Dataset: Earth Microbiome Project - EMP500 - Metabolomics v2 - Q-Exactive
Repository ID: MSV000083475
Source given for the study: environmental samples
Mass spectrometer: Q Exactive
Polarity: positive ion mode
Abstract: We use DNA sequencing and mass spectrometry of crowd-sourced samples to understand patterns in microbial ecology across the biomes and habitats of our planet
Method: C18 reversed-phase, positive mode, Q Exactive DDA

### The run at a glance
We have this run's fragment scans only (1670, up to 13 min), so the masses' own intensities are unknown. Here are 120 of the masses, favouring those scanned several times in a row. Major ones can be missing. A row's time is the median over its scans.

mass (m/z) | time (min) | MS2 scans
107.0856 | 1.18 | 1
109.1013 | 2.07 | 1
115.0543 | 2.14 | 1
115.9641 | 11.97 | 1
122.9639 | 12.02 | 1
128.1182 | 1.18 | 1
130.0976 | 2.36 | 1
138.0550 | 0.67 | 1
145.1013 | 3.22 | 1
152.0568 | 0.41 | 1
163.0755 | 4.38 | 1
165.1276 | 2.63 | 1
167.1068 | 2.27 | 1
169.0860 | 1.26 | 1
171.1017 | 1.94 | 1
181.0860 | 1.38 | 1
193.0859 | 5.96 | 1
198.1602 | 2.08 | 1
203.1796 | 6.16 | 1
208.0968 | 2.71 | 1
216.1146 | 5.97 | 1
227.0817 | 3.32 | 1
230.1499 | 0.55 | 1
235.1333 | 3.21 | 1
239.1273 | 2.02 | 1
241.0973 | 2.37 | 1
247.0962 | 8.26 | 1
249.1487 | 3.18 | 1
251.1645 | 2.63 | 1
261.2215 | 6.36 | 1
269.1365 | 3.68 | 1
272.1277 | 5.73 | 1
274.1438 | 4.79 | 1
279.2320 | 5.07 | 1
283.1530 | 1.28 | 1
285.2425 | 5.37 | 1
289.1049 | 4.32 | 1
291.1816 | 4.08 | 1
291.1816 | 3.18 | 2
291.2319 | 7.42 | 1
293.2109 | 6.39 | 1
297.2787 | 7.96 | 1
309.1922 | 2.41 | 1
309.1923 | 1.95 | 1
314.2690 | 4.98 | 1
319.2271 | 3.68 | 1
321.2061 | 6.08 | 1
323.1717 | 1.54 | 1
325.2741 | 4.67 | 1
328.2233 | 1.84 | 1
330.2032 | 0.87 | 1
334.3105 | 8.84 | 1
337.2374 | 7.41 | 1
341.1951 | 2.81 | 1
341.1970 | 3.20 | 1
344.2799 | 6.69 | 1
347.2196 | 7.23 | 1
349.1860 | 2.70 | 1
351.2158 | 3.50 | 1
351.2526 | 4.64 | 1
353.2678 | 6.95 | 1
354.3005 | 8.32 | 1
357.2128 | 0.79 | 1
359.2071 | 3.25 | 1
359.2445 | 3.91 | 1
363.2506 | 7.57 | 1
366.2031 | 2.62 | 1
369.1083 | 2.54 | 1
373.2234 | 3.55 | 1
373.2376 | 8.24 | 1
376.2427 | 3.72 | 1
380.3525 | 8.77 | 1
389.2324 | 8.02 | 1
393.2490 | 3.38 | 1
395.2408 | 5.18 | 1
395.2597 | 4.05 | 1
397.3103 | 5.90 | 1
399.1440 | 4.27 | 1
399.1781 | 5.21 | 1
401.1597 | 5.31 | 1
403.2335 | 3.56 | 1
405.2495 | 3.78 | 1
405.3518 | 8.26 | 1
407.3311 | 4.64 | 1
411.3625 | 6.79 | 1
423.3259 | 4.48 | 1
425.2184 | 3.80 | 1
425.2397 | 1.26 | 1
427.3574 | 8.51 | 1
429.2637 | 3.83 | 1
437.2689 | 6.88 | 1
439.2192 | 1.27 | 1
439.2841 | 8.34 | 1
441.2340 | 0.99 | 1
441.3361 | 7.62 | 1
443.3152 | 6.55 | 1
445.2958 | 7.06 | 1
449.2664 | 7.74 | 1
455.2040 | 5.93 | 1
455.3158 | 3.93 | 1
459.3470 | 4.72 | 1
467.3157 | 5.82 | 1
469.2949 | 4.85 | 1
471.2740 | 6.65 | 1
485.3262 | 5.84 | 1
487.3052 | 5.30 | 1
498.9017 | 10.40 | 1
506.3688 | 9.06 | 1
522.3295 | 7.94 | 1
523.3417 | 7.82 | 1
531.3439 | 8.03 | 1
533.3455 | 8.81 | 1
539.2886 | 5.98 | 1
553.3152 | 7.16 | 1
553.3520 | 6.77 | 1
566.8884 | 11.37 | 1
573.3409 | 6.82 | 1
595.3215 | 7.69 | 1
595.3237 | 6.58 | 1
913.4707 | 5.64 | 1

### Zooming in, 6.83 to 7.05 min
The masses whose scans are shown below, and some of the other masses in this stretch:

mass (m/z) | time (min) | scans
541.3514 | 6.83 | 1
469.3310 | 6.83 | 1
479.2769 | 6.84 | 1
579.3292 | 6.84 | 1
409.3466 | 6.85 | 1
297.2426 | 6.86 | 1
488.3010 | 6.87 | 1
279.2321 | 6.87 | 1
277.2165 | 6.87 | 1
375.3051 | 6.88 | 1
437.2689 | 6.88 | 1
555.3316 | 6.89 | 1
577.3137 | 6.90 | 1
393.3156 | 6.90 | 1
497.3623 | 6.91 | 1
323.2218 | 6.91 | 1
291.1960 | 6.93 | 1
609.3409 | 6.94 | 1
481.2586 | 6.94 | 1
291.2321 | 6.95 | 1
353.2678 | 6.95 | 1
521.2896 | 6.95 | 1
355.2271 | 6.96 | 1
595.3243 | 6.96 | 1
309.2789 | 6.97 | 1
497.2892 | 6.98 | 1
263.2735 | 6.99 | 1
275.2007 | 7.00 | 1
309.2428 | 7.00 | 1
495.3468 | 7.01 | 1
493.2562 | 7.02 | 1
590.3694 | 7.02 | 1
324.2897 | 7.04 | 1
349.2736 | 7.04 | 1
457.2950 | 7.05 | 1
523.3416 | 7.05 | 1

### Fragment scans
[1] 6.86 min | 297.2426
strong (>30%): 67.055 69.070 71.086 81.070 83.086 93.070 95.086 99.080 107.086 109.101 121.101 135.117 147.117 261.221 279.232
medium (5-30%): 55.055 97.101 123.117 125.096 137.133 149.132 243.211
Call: Precursor loses H2O to 279.232, 2 H2O to 261.221, 3 H2O to 243.211. Fragments: 279.232 C18H31O2+, 99.080 C6H11O+, 95.086 C7H11+, 81.070 C6H9+, 71.086 C5H11+, 67.055 C5H7+. Tentatively the lipid FA 18:1;O2 (C18H34O4, [M+H-H2O]+).

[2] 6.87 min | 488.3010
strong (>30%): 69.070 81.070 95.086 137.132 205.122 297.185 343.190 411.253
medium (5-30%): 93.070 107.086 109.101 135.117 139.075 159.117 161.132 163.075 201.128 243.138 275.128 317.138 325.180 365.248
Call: Tentative composition C28H42NO6+.

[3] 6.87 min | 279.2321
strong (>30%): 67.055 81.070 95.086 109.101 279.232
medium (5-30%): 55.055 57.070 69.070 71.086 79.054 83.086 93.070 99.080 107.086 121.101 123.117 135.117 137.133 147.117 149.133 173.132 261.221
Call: Elutes with scan 1, and together they fit one molecule, C18H34O4, as [M+H-H2O]+ there and [M+H-2H2O]+ here. That would make the ion C18H31O2+.

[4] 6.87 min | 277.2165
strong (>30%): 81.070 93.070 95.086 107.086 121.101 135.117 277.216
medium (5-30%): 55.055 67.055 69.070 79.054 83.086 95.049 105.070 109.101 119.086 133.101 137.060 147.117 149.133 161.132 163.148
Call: Fragment formulas: 95.086 C7H11+, 93.070 C7H9+, 81.070 C6H9+. Ion formula C18H29O2+; adduct and structure open.

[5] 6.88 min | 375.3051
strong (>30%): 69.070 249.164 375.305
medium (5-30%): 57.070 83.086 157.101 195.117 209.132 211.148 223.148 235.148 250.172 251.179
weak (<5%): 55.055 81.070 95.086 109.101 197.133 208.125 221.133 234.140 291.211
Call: Ion formula C28H39+; adduct and structure open.

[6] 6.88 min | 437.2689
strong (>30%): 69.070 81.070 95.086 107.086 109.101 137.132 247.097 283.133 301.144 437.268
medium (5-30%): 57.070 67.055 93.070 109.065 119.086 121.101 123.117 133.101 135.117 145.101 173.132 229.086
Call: Tentative composition C28H37O4+.

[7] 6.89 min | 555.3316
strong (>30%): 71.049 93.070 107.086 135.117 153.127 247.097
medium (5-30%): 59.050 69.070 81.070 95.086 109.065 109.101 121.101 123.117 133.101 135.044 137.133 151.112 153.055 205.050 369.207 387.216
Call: Small ions: 153.127 C10H17O+, 107.086 C8H11+, 95.086 C7H11+, 93.070 C7H9+, 71.049 C4H7O+. Formula candidates: C33H47O7+ 0.89. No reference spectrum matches.

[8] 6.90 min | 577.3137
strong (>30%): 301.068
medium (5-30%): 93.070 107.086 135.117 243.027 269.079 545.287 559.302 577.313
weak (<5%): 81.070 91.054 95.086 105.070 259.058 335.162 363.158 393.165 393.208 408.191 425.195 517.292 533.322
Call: Precursor loses CH4O to 545.287. Formula candidates: C28H50O10P+ 0.56; C33H46NaO7+ 0.34. If right, neutral C28H49O10P, [M+H]+. Under C28H50O10P+: fragments: 545.287 C27H46O9P+, 301.068 C9H18O9P+, 269.079 C9H18O7P+, 243.027 C6H12O8P+, 107.086 C8H11+, 93.070 C7H9+. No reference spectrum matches.

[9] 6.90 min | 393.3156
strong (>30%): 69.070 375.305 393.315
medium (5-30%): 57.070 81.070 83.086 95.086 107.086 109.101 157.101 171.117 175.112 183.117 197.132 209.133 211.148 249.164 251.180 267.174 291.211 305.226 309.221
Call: Assigned ions: 375.305 C28H39+, 267.174 C19H23O+, 249.164 C19H21+, 157.101 C12H13+, 83.086 C6H11+, 69.070 C5H9+. Ion formula C28H41O+; adduct and structure open.

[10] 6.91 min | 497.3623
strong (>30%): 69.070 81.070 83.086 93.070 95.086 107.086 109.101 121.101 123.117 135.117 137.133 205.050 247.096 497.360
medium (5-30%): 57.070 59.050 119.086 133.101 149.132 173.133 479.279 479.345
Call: Fragments: 95.086 C7H11+, 69.070 C5H9+. Ion formula C32H49O4+; adduct and structure open.

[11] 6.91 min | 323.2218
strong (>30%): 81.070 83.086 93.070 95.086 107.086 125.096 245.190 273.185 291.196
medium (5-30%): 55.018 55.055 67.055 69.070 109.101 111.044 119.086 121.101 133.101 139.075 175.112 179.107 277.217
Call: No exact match. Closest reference: FA 18:3;O2 ([M+H-H2O]+ 293.2111), shifted by +30.0106 (+CH2O). That gives C19H31O4+. The link is tentative.

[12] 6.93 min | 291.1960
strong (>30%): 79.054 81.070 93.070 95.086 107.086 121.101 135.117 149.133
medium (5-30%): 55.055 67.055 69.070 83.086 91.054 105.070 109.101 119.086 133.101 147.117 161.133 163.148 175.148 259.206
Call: Peaks explained: 107.086 C8H11+, 93.070 C7H9+. Ion formula C18H27O3+; adduct and structure open.

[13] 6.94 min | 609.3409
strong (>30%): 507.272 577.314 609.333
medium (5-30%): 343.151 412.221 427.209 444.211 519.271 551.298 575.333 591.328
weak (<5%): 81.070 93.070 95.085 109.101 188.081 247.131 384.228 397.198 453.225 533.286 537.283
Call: Precursor loses CH4O to 577.314. Formula candidates: C29H54O11P+ 0.73; C34H50NaO8+ 0.12. If right, neutral C29H53O11P, [M+H]+. Under C29H54O11P+: peaks explained: 577.314 C28H50O10P+, 507.272 C24H44O9P+, 427.209 C18H36O9P+, 343.151 C13H28O8P+. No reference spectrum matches.

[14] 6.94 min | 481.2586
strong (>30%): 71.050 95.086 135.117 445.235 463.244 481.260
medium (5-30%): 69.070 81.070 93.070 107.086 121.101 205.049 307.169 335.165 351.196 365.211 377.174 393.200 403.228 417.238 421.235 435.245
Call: Tentative composition C29H37O6+.

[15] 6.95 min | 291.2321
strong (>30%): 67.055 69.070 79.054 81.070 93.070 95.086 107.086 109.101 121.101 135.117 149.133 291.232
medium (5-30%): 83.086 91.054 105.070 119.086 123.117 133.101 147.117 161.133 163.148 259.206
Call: Ion formula C19H31O2+; adduct and structure open.

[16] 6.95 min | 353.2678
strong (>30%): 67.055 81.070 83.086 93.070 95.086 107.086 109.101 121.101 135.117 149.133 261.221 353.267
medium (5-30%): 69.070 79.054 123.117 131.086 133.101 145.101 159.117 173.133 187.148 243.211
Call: Tentatively the lipid MG 18:3 (C21H36O4, [M+H]+).

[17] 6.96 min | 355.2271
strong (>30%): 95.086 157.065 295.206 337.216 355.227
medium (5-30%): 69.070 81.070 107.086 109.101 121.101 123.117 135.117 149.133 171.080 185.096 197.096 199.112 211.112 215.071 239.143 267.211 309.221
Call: Ion formula C23H31O3+; adduct and structure open.
Structure candidates, most likely first: Treprostinil, CCCCCC(O)CCC1C(O)CC2Cc3c(cccc3OCC(=O)O)CC21 as [M+H-2H2O]+, p=8% | CCCCCC(O)CC=C1CCC2Cc3c(cccc3OCC(=O)O)CC12 as [M+H-H2O]+, p=4% | CCCCCCC=C(C)C1C(O)CC2Cc3c(cccc3OC(=O)O)CC21 as [M+H-H2O]+, p=3% | something else, p=85%

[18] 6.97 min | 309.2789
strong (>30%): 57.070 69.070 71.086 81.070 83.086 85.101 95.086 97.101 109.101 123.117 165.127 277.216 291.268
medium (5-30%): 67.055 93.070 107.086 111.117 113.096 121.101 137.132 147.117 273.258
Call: Ion formula C20H37O2+; adduct and structure open.

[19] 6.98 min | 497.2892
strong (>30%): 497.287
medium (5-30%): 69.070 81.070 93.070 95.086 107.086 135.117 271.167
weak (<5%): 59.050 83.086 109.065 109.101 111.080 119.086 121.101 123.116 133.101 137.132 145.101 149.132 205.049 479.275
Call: Tentative composition C28H42NaO6+. A better scan would help confirm this.

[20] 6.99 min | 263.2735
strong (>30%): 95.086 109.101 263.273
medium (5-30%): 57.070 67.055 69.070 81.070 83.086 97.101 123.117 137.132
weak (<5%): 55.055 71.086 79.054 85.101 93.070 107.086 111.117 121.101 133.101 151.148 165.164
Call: Ion formula C19H35+; adduct and structure open.

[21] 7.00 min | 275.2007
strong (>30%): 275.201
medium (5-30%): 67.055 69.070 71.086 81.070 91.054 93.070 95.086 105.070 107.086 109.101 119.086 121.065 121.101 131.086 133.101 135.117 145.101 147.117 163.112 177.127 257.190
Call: Ion formula C18H27O2+; adduct and structure open. Class: Fatty Acyls.

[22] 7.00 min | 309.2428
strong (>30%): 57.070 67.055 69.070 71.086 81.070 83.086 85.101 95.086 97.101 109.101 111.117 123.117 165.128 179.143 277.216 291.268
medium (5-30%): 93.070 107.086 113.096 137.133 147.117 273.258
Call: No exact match. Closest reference: FA 18:1;O methyl ester ([M+H-H2O]+ 295.2632), shifted by +13.9793 (+O -H2). That gives C19H33O3+. Suggests CH2 oxidized to a carbonyl. The link is tentative.

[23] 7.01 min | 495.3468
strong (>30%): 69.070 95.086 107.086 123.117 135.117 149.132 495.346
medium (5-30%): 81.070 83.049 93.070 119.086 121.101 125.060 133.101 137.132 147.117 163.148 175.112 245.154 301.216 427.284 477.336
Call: Ion formula C32H47O4+; adduct and structure open.

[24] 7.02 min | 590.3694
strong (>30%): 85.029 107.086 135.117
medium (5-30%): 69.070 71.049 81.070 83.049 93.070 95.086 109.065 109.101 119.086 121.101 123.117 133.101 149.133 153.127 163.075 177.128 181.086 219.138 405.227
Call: Fragments: 107.086 C8H11+, 85.029 C4H5O2+. Likely formula C33H48O8 ([M+NH4]+, ion C33H52NO8+).

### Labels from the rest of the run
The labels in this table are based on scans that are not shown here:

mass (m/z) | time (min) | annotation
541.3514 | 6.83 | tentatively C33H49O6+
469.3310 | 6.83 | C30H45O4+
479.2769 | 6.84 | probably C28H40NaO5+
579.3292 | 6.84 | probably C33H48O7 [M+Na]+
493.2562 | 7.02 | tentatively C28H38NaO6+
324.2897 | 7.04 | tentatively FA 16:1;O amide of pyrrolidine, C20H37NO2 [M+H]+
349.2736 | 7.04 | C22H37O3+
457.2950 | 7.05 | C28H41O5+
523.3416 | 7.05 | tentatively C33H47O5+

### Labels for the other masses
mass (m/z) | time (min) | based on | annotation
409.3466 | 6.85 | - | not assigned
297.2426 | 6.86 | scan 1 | tentatively FA 18:1;O2, C18H34O4 [M+H-H2O]+
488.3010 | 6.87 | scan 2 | tentatively C28H42NO6+
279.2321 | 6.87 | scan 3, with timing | probably [M+H-2H2O]+ of the molecule that gives 297.2426 (tentatively FA 18:1;O2)
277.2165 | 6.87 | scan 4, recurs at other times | C18H29O2+ (perhaps background, or a peak's tail)
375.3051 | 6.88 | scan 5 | C28H39+
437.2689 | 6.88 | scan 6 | tentatively C28H37O4+
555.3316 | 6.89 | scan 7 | not assigned
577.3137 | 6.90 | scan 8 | not assigned
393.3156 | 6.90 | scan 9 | C28H41O+
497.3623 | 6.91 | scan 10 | C32H49O4+
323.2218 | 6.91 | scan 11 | C19H31O4+
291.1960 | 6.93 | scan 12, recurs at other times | C18H27O3+ (perhaps background, or a peak's tail)
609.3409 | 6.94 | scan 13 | not assigned
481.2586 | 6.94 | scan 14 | tentatively C29H37O6+
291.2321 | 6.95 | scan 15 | C19H31O2+
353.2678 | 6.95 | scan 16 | tentatively MG 18:3, C21H36O4 [M+H]+
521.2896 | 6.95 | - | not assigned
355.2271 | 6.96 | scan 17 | C23H31O3+
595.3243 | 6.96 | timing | probably [M+Na]+ of the molecule that gives 590.3694 (C33H48O8)
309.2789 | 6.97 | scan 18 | C20H37O2+
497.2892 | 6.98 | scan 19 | tentatively C28H42NaO6+
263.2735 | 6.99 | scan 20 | C19H35+
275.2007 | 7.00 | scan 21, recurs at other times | C18H27O2+ (perhaps background, or a peak's tail)
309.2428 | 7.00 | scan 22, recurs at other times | C19H33O3+ (perhaps background, or a peak's tail)
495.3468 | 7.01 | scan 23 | C32H47O4+
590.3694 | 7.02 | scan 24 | probably C33H48O8 [M+NH4]+

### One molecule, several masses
- At 6.86 min, 2 masses probably come from one molecule, tentatively FA 18:1;O2 (C18H34O4): 297.2426 [M+H-H2O]+ and 279.2321 [M+H-2H2O]+.
- At 7.02 min, 2 masses probably come from one molecule, C33H48O8: 590.3694 [M+NH4]+ and 595.3243 [M+Na]+.